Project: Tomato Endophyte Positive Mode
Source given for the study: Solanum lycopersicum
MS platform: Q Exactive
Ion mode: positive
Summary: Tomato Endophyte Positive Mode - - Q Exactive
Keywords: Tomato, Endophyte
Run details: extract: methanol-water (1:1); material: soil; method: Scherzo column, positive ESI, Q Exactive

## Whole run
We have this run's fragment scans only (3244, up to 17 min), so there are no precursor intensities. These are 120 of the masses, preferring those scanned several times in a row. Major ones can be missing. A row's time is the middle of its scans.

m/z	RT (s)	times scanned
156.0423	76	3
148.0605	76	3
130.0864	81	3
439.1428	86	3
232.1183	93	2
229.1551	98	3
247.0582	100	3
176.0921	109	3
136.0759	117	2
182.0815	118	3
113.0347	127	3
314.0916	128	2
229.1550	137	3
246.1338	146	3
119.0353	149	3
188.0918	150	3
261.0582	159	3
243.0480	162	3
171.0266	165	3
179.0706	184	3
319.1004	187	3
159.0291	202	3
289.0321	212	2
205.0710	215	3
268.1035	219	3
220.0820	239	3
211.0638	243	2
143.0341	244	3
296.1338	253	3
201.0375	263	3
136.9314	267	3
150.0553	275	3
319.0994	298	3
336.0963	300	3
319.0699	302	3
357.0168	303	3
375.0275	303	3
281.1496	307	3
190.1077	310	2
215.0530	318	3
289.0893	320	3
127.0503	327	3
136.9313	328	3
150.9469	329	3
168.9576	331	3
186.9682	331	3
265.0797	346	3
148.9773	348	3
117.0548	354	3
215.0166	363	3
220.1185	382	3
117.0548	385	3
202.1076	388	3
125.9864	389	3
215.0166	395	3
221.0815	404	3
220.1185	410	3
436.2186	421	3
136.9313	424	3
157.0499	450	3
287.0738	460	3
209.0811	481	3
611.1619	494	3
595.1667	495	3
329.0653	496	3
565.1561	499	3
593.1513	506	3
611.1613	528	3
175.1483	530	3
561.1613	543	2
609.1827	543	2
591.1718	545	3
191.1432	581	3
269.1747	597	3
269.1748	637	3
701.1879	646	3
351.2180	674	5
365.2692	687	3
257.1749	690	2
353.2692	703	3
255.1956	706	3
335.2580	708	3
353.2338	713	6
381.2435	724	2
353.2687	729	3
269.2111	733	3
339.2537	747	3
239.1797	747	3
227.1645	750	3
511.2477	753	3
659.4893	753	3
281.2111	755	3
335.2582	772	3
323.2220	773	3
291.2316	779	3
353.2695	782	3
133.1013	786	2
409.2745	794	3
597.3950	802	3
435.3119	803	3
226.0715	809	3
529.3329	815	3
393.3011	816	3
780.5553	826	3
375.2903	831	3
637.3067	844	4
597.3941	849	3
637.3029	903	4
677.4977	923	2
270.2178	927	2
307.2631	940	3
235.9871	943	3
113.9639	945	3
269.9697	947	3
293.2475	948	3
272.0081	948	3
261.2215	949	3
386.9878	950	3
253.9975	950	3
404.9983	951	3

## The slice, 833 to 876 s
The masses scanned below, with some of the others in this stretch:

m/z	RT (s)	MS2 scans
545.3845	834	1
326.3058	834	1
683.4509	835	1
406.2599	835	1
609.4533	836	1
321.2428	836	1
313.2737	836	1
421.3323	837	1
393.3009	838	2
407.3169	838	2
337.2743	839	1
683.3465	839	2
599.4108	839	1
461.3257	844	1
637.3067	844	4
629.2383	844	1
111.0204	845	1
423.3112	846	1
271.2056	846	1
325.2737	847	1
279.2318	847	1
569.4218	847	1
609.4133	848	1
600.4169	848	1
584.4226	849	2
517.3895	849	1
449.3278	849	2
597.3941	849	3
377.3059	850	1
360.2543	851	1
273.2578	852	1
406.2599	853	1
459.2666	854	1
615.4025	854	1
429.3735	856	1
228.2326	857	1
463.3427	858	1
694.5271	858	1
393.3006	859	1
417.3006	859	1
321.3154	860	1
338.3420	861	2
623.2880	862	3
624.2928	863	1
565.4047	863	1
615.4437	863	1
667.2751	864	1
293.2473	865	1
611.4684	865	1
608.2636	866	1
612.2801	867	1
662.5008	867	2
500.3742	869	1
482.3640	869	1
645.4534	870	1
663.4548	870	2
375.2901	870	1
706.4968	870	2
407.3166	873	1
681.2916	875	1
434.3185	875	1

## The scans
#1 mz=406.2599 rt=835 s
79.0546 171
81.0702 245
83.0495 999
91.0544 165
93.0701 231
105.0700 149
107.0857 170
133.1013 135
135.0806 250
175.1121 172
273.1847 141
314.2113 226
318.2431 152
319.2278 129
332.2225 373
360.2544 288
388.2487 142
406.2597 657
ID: Ion formula probably C23H36NO5+.
Peak assignments: 79.0546 C6H7+; 81.0702 C6H9+; 83.0495 C5H7O+; 91.0544 C7H7+; 93.0701 C7H9+; 105.0700 C8H9+; 107.0857 C8H11+; 133.1013 C10H13+; 135.0806 C9H11O+; 175.1121 C12H15O+; 273.1847 C18H25O2+; 314.2113 C20H28NO2+ (loss of C3H8O3); 318.2431 C20H32NO2+ (loss of C3H4O3); 319.2278 C20H31O3+ (loss of C3H5NO2); 332.2225 C20H30NO3+ (loss of C3H6O2); 360.2544 C22H34NO3+ (loss of CH2O2); 388.2487 C23H34NO4+ (loss of H2O); 406.2597 C23H36NO5+ (precursor)

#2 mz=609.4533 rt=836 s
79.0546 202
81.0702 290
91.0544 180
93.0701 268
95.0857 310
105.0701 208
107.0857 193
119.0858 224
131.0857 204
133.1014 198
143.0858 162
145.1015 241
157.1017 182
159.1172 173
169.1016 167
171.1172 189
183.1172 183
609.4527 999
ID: The ion is C39H61O5+.
Peak assignments: 79.0546 C6H7+; 81.0702 C6H9+; 91.0544 C7H7+; 93.0701 C7H9+; 95.0857 C7H11+; 105.0701 C8H9+; 107.0857 C8H11+; 119.0858 C9H11+; 131.0857 C10H11+; 133.1014 C10H13+; 143.0858 C11H11+; 145.1015 C11H13+; 157.1017 C12H13+; 159.1172 C12H15+; 169.1016 C13H13+; 171.1172 C13H15+; 183.1172 C14H15+; 609.4527 C39H61O5+ (precursor)

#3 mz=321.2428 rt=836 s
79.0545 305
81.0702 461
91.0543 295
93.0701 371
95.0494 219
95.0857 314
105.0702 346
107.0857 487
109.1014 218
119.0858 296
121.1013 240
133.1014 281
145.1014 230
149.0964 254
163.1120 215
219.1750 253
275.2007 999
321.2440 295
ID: A weak lead: FA 18:4;O ethyl ester, C20H32O3, [M+H]+.
Peak assignments: 79.0545 C6H7+; 81.0702 C6H9+; 91.0543 C7H7+; 93.0701 C7H9+; 95.0494 C6H7O+; 95.0857 C7H11+; 105.0702 C8H9+; 107.0857 C8H11+; 109.1014 C8H13+; 119.0858 C9H11+; 121.1013 C9H13+; 133.1014 C10H13+; 145.1014 C11H13+; 149.0964 C10H13O+; 163.1120 C11H15O+; 219.1750 C15H23O+; 275.2007 C18H27O2+ (loss of C2H6O); 321.2440 C20H33O3+ (precursor)

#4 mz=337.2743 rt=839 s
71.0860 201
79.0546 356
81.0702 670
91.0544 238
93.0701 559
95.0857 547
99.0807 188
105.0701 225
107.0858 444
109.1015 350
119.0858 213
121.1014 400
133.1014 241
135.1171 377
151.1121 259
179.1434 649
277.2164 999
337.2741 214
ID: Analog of FA 18:3;O; mass difference +42.0470, +C3H6. (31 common, 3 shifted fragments) Formula C21H36O3, [M+H]+. Most simply C3H6 more (longer chain), position undetermined. Treat the relationship as a lead only.
Peak assignments: 71.0860 C5H11+; 79.0546 C6H7+; 81.0702 C6H9+; 91.0544 C7H7+; 93.0701 C7H9+; 95.0857 C7H11+; 99.0807 C6H11O+; 105.0701 C8H9+; 107.0858 C8H11+; 109.1015 C8H13+; 119.0858 C9H11+; 121.1014 C9H13+; 133.1014 C10H13+; 135.1171 C10H15+; 151.1121 C10H15O+; 179.1434 C12H19O+; 277.2164 C18H29O2+ (loss of C3H8O); 337.2741 C21H37O3+ (precursor)

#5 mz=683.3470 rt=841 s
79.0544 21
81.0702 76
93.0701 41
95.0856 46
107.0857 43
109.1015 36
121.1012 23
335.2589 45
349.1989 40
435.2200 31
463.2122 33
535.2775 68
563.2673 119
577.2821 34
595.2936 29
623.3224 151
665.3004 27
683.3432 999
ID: Low-mass fragments fit 121.1012 C9H13+, 109.1015 C8H13+, 107.0857 C8H11+, 95.0856 C7H11+, 93.0701 C7H9+, 81.0702 C6H9+, 79.0544 C6H7+.

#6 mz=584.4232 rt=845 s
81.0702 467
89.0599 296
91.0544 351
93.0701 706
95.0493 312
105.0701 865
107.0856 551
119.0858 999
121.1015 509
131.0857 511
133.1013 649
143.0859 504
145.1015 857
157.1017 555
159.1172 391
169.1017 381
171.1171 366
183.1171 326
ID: Low-mass fragments fit 171.1171 C13H15+, 169.1017 C13H13+, 159.1172 C12H15+, 157.1017 C12H13+, 145.1015 C11H13+, 143.0859 C11H11+, 133.1013 C10H13+, 131.0857 C10H11+, 121.1015 C9H13+, 119.0858 C9H11+, 107.0856 C8H11+, 105.0701 C8H9+, 95.0493 C6H7O+, 93.0701 C7H9+, 91.0544 C7H7+, 89.0599 C4H9O2+, 81.0702 C6H9+. Often a marker: 91.0544 (benzyl or tropylium), 89.0599 (polyethylene glycol unit); isomers are possible.

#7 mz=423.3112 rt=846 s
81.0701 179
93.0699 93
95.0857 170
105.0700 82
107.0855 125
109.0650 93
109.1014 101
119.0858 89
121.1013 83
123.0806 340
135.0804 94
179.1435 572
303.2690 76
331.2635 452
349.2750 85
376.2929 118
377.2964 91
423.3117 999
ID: The ion is C25H43O5+.
Peak assignments: 81.0701 C6H9+; 93.0699 C7H9+; 95.0857 C7H11+; 105.0700 C8H9+; 107.0855 C8H11+; 109.0650 C7H9O+; 109.1014 C8H13+; 119.0858 C9H11+; 121.1013 C9H13+; 123.0806 C8H11O+; 135.0804 C9H11O+; 179.1435 C12H19O+; 303.2690 C21H35O+; 331.2635 C22H35O2+ (loss of C3H8O3); 349.2750 C22H37O3+ (loss of C3H6O2); 423.3117 C25H43O5+ (precursor)

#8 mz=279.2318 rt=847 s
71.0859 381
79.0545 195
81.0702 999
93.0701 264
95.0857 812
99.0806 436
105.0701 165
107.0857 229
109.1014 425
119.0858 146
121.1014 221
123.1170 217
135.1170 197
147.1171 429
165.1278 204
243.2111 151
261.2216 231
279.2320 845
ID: The ion is C18H31O2+.
Peak assignments: 71.0859 C5H11+; 79.0545 C6H7+; 81.0702 C6H9+; 93.0701 C7H9+; 95.0857 C7H11+; 99.0806 C6H11O+; 105.0701 C8H9+; 107.0857 C8H11+; 109.1014 C8H13+; 119.0858 C9H11+; 121.1014 C9H13+; 123.1170 C9H15+; 135.1170 C10H15+; 147.1171 C11H15+; 165.1278 C11H17O+; 243.2111 C18H27+ (loss of 2 H2O); 261.2216 C18H29O+ (loss of H2O); 279.2320 C18H31O2+ (precursor)

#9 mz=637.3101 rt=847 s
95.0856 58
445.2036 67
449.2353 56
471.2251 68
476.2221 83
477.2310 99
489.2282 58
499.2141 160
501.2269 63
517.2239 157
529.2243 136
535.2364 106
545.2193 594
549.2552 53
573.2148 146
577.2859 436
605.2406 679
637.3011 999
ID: Low-mass fragments fit 95.0856 C7H11+.

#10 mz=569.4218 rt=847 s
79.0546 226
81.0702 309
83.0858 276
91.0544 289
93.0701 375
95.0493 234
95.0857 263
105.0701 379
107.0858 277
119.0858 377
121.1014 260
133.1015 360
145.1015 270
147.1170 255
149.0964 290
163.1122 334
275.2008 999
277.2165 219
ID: The ion is C36H57O5+.
Peak assignments: 79.0546 C6H7+; 81.0702 C6H9+; 83.0858 C6H11+; 91.0544 C7H7+; 93.0701 C7H9+; 95.0493 C6H7O+; 95.0857 C7H11+; 105.0701 C8H9+; 107.0858 C8H11+; 119.0858 C9H11+; 121.1014 C9H13+; 133.1015 C10H13+; 145.1015 C11H13+; 147.1170 C11H15+; 149.0964 C10H13O+; 163.1122 C11H15O+; 275.2008 C18H27O2+; 277.2165 C18H29O2+

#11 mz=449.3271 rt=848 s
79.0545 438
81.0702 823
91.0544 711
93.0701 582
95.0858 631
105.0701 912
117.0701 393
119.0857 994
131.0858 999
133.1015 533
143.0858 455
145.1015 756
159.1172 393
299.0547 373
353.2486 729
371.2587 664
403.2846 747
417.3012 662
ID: Mass differences fit CH4O to 417.3012, C2H6O to 403.2846. Ranked ion formulas (unconfirmed): C27H45O5+ 0.87. If C27H45O5+: assigned product ions: 417.3012 C26H41O4+, 403.2846 C25H39O4+, 371.2587 C24H35O3+, 353.2486 C24H33O2+, 159.1172 C12H15+, 145.1015 C11H13+, 143.0858 C11H11+, 133.1015 C10H13+, 131.0858 C10H11+, 119.0857 C9H11+, 117.0701 C9H9+, 105.0701 C8H9+, 95.0858 C7H11+, 93.0701 C7H9+, 91.0544 C7H7+, 81.0702 C6H9+, 79.0545 C6H7+.

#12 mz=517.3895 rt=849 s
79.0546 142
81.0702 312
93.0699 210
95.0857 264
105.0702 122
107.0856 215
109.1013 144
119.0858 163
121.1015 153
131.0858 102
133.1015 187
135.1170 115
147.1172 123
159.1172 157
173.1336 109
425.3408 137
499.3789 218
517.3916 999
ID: The ion is C32H53O5+.
Peak assignments: 79.0546 C6H7+; 81.0702 C6H9+; 93.0699 C7H9+; 95.0857 C7H11+; 105.0702 C8H9+; 107.0856 C8H11+; 109.1013 C8H13+; 119.0858 C9H11+; 121.1015 C9H13+; 131.0858 C10H11+; 133.1015 C10H13+; 135.1170 C10H15+; 147.1172 C11H15+; 159.1172 C12H15+; 173.1336 C13H17+; 425.3408 C29H45O2+ (loss of C3H8O3); 499.3789 C32H51O4+ (loss of H2O); 517.3916 C32H53O5+ (precursor)

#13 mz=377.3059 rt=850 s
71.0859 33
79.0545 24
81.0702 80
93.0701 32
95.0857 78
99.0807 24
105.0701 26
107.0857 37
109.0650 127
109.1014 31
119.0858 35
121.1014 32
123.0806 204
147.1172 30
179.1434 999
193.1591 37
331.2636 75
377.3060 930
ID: The ion is C24H41O3+. Class: Fatty Acyls.
Peak assignments: 81.0702 C6H9+; 95.0857 C7H11+; 109.0650 C7H9O+; 123.0806 C8H11O+; 179.1434 C12H19O+; 331.2636 C22H35O2+ (loss of C2H6O); 377.3060 C24H41O3+ (precursor)

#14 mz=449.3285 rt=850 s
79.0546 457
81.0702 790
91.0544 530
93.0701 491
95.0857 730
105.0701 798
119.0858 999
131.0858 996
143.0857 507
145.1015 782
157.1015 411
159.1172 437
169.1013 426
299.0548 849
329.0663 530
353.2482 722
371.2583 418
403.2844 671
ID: Low-mass fragments fit 169.1013 C13H13+, 159.1172 C12H15+, 157.1015 C12H13+, 145.1015 C11H13+, 143.0857 C11H11+, 131.0858 C10H11+, 119.0858 C9H11+, 105.0701 C8H9+, 95.0857 C7H11+, 93.0701 C7H9+, 91.0544 C7H7+, 81.0702 C6H9+, 79.0546 C6H7+. Often a marker: 91.0544 (benzyl or tropylium); isomers are possible.

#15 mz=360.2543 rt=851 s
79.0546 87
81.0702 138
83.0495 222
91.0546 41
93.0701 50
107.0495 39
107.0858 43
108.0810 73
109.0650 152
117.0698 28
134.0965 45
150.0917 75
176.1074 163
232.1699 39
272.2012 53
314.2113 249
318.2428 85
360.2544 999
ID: Ion formula probably C22H34NO3+.
Peak assignments: 79.0546 C6H7+; 81.0702 C6H9+; 83.0495 C5H7O+; 91.0546 C7H7+; 93.0701 C7H9+; 107.0495 C7H7O+; 107.0858 C8H11+; 108.0810 C7H10N+; 109.0650 C7H9O+; 117.0698 C9H9+; 134.0965 C9H12N+; 150.0917 C9H12NO+; 176.1074 C11H14NO+; 232.1699 C15H22NO+; 272.2012 C18H26NO+ (loss of C4H8O2); 314.2113 C20H28NO2+ (loss of C2H6O); 318.2428 C20H32NO2+ (loss of C2H2O); 360.2544 C22H34NO3+ (precursor)

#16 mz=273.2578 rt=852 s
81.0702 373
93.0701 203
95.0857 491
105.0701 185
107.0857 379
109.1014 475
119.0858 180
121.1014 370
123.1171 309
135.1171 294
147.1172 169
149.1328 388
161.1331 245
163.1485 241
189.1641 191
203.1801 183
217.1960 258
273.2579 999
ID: The ion is C20H33+.
Peak assignments: 81.0702 C6H9+; 93.0701 C7H9+; 95.0857 C7H11+; 105.0701 C8H9+; 107.0857 C8H11+; 109.1014 C8H13+; 119.0858 C9H11+; 121.1014 C9H13+; 123.1171 C9H15+; 135.1171 C10H15+; 147.1172 C11H15+; 149.1328 C11H17+; 161.1331 C12H17+; 163.1485 C12H19+; 189.1641 C14H21+ (loss of C6H12); 203.1801 C15H23+ (loss of C5H10); 217.1960 C16H25+ (loss of C4H8); 273.2579 C20H33+ (precursor)

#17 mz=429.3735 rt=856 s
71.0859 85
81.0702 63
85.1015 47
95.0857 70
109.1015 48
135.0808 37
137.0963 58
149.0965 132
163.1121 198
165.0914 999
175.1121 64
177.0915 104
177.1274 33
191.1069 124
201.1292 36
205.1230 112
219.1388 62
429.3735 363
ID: The ion is C29H49O2+. Class: Prenol lipids.
Peak assignments: 71.0859 C5H11+; 81.0702 C6H9+; 85.1015 C6H13+; 95.0857 C7H11+; 109.1015 C8H13+; 137.0963 C9H13O+; 149.0965 C10H13O+; 163.1121 C11H15O+; 165.0914 C10H13O2+; 175.1121 C12H15O+; 177.0915 C11H13O2+; 191.1069 C12H15O2+; 205.1230 C13H17O2+; 219.1388 C14H19O2+; 429.3735 C29H49O2+ (precursor)

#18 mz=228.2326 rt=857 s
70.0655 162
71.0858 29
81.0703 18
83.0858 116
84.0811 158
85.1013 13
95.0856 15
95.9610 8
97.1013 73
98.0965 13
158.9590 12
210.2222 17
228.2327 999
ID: C14H30NO+; most likely C14H29NO as [M+H]+. No structure assigned.
Peak assignments: 70.0655 C4H8N+; 71.0858 C5H11+; 81.0703 C6H9+; 83.0858 C6H11+; 84.0811 C5H10N+; 85.1013 C6H13+; 95.0856 C7H11+; 97.1013 C7H13+; 98.0965 C6H12N+; 210.2222 C14H28N+ (loss of H2O); 228.2327 C14H30NO+ (precursor)
Chance of each structure for C14H29NO [M+H]+: N-tetradecylidenehydroxylamine, CCCCCCCCCCCCCC=NO, p=0.15; none of these, p=0.85

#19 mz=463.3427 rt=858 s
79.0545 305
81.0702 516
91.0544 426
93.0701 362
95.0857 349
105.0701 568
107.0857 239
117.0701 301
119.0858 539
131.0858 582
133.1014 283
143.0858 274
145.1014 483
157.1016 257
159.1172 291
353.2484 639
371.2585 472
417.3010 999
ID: Ion formula probably C28H47O5+.
Peak assignments: 79.0545 C6H7+; 81.0702 C6H9+; 91.0544 C7H7+; 93.0701 C7H9+; 95.0857 C7H11+; 105.0701 C8H9+; 107.0857 C8H11+; 117.0701 C9H9+; 119.0858 C9H11+; 131.0858 C10H11+; 133.1014 C10H13+; 143.0858 C11H11+; 145.1014 C11H13+; 157.1016 C12H13+; 159.1172 C12H15+; 417.3010 C26H41O4+ (loss of C2H6O)

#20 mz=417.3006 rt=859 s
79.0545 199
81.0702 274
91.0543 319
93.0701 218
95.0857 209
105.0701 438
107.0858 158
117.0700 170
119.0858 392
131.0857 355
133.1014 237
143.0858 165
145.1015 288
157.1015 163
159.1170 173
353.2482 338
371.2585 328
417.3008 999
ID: The ion is C26H41O4+.
Peak assignments: 79.0545 C6H7+; 81.0702 C6H9+; 91.0543 C7H7+; 93.0701 C7H9+; 95.0857 C7H11+; 105.0701 C8H9+; 107.0858 C8H11+; 117.0700 C9H9+; 119.0858 C9H11+; 131.0857 C10H11+; 133.1014 C10H13+; 143.0858 C11H11+; 145.1015 C11H13+; 157.1015 C12H13+; 159.1170 C12H15+; 353.2482 C24H33O2+; 371.2585 C24H35O3+ (loss of C2H6O); 417.3008 C26H41O4+ (precursor)

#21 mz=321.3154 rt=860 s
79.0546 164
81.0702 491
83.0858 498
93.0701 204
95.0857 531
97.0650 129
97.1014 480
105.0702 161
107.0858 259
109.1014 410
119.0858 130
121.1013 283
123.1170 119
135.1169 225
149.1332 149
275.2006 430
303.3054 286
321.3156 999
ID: The ion is C22H41O+.
Peak assignments: 79.0546 C6H7+; 81.0702 C6H9+; 83.0858 C6H11+; 93.0701 C7H9+; 95.0857 C7H11+; 97.0650 C6H9O+; 97.1014 C7H13+; 105.0702 C8H9+; 107.0858 C8H11+; 109.1014 C8H13+; 119.0858 C9H11+; 121.1013 C9H13+; 123.1170 C9H15+; 135.1169 C10H15+; 149.1332 C11H17+; 303.3054 C22H39+ (loss of H2O); 321.3156 C22H41O+ (precursor)

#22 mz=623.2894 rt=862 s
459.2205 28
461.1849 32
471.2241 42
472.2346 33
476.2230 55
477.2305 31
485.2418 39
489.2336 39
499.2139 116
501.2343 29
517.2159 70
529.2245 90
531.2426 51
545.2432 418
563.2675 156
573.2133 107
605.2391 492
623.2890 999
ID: C36H39N4O6+; most likely C36H38N4O6 as [M+H]+. No structure assigned. Class: Tetrapyrroles and derivatives. This scan alone may not settle the call.
Peak assignments: 471.2241 C24H31N4O6+; 476.2230 C32H30NO3+; 477.2305 C30H29N4O2+; 485.2418 C25H33N4O6+; 499.2139 C31H31O6+; 529.2245 C33H29N4O3+; 531.2426 C35H33NO4+•; 545.2432 C35H33N2O4+ (loss of CH6N2O2); 563.2675 C34H35N4O4+ (loss of C2H4O2); 623.2890 C36H39N4O6+ (precursor)
Chance of each structure for C36H38N4O6 [M+H]+: C=Cc1c(C)c2cc3nc(cc4nc(cc5[nH]c(cc1[nH]2)c(C)c5CCC(=O)O)C(CCC(=O)O)=C4C)C(C)=C3C(C)OC(C)=O, p=0.07; C=Cc1c(C)c2cc3nc(cc4nc(cc5[nH]c(cc1[nH]2)c(C)c5C(C)OC(C)=O)C(C)=C4CCC(=O)O)C(CCC(=O)O)=C3C, p=0.04; none of these, p=0.89

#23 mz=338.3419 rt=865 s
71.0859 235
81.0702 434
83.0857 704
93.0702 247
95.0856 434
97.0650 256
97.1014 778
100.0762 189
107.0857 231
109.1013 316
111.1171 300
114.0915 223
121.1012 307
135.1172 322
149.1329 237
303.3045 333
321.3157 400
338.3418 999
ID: C22H44NO+; most likely C22H43NO as [M+H]+. No structure assigned. Class: Fatty Acyls.
Peak assignments: 71.0859 C5H11+; 81.0702 C6H9+; 83.0857 C6H11+; 93.0702 C7H9+; 95.0856 C7H11+; 97.0650 C6H9O+; 97.1014 C7H13+; 100.0762 C5H10NO+; 107.0857 C8H11+; 109.1013 C8H13+; 111.1171 C8H15+; 114.0915 C6H12NO+; 121.1012 C9H13+; 135.1172 C10H15+; 149.1329 C11H17+; 303.3045 C22H39+ (loss of H2O + NH3); 321.3157 C22H41O+ (loss of NH3); 338.3418 C22H44NO+ (precursor)

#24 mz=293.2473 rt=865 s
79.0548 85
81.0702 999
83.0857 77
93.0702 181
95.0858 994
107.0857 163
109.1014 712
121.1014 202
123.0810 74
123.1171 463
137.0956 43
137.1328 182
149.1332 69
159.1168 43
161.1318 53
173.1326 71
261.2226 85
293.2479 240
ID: C19H33O2+; most likely C19H32O2 as [M+H]+. No structure assigned. Class: Fatty Acyls.
Peak assignments: 79.0548 C6H7+; 81.0702 C6H9+; 83.0857 C6H11+; 93.0702 C7H9+; 95.0858 C7H11+; 107.0857 C8H11+; 109.1014 C8H13+; 121.1014 C9H13+; 123.0810 C8H11O+; 123.1171 C9H15+; 137.0956 C9H13O+; 137.1328 C10H17+; 149.1332 C11H17+; 159.1168 C12H15+; 161.1318 C12H17+; 261.2226 C18H29O+ (loss of CH4O); 293.2479 C19H33O2+ (precursor)

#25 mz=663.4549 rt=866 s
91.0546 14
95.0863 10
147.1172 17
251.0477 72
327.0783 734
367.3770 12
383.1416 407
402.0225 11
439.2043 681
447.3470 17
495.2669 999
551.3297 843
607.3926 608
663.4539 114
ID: Mass differences fit C4H8 to 607.3926. Ranked ion formulas (unconfirmed): C42H64O4P+ 0.66. The first would be C42H63O4P as [M+H]+. If C42H64O4P+: assigned ions: 607.3926 C38H56O4P+, 551.3297 C34H48O4P+, 495.2669 C30H40O4P+, 439.2043 C26H32O4P+, 383.1416 C22H24O4P+, 327.0783 C18H16O4P+, 251.0477 C12H12O4P+.

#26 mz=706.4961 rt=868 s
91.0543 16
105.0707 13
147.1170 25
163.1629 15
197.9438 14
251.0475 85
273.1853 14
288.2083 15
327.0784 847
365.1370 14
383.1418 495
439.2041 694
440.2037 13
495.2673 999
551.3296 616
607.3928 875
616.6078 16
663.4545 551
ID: Ranked ion formulas (unconfirmed): C44H69NO4P+ 0.15.

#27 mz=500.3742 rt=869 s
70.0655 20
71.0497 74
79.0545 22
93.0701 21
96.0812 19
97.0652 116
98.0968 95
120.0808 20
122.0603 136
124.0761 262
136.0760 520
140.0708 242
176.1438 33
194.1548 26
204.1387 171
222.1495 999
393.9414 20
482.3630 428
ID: The ion is C31H50NO4+.
Peak assignments: 71.0497 C4H7O+; 97.0652 C6H9O+; 98.0968 C6H12N+; 122.0603 C7H8NO+; 124.0761 C7H10NO+; 136.0760 C8H10NO+; 140.0708 C7H10NO2+; 204.1387 C13H18NO+; 222.1495 C13H20NO2+; 482.3630 C31H48NO3+ (loss of H2O)

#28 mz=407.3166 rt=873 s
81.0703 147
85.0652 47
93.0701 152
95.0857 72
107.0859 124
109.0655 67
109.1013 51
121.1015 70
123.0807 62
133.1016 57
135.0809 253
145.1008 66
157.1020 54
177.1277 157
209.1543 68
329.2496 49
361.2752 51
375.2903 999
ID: The ion is C25H43O4+.
Peak assignments: 81.0703 C6H9+; 85.0652 C5H9O+; 93.0701 C7H9+; 95.0857 C7H11+; 107.0859 C8H11+; 109.0655 C7H9O+; 109.1013 C8H13+; 121.1015 C9H13+; 123.0807 C8H11O+; 133.1016 C10H13+; 135.0809 C9H11O+; 145.1008 C11H13+; 157.1020 C12H13+; 177.1277 C12H17O+; 209.1543 C13H21O2+; 361.2752 C23H37O3+ (loss of C2H6O); 375.2903 C24H39O3+ (loss of CH4O)

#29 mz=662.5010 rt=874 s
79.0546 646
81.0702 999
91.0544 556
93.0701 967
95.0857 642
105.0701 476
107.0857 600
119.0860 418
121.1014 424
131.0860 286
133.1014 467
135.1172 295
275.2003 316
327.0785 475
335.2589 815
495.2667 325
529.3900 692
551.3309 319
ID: Ion formula probably C39H68NO7+.
Peak assignments: 79.0546 C6H7+; 81.0702 C6H9+; 91.0544 C7H7+; 93.0701 C7H9+; 95.0857 C7H11+; 105.0701 C8H9+; 107.0857 C8H11+; 119.0860 C9H11+; 121.1014 C9H13+; 131.0860 C10H11+; 133.1014 C10H13+; 135.1172 C10H15+; 275.2003 C18H27O2+; 335.2589 C21H35O3+; 529.3900 C33H53O5+

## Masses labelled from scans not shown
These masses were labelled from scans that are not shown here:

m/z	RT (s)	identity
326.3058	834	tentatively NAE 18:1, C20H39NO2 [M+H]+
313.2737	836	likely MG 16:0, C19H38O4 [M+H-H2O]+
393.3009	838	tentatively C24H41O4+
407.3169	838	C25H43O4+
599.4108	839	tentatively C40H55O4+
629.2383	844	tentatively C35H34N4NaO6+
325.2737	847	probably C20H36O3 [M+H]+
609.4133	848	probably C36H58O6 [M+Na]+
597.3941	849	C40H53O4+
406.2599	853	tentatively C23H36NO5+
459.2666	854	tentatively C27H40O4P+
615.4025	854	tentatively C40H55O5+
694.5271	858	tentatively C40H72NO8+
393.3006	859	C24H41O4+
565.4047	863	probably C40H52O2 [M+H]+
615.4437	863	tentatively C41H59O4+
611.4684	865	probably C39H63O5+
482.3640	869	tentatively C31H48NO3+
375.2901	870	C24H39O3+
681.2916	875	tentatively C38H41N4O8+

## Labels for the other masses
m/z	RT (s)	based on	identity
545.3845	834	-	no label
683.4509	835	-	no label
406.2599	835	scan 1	tentatively C23H36NO5+
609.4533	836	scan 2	C39H61O5+
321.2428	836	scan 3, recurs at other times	tentatively FA 18:4;O ethyl ester, C20H32O3 [M+H]+ (perhaps background, or a peak's tail)
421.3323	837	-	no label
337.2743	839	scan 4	probably C21H36O3 [M+H]+
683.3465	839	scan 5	no label
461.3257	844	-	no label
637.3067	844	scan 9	no label
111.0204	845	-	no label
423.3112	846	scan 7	C25H43O5+, in a PEG-type series, so probably a contaminant
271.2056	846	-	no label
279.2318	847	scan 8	C18H31O2+
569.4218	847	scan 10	C36H57O5+
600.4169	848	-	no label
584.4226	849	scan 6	no label
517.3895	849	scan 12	C32H53O5+
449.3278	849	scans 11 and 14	no label
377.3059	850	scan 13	C24H41O3+
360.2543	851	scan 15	tentatively C22H34NO3+
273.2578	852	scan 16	C20H33+
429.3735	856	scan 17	C29H49O2+
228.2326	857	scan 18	probably C14H29NO [M+H]+
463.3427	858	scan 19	tentatively C28H47O5+
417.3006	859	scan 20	C26H41O4+
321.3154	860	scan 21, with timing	probably [M+H-NH3]+ of the molecule that gives 338.3420 (C22H43NO)
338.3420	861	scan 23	probably C22H43NO [M+H]+
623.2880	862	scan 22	probably C36H38N4O6 [M+H]+
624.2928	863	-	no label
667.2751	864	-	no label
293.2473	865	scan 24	probably C19H32O2 [M+H]+
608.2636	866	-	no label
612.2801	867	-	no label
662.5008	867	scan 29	tentatively C39H68NO7+
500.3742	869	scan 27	C31H50NO4+
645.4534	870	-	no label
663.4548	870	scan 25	no label
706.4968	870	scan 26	no label
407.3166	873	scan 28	C25H43O4+
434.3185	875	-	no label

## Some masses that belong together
- At 861 s, 2 masses probably come from one molecule, C22H43NO: 338.3420 [M+H]+ and 321.3154 [M+H-NH3]+.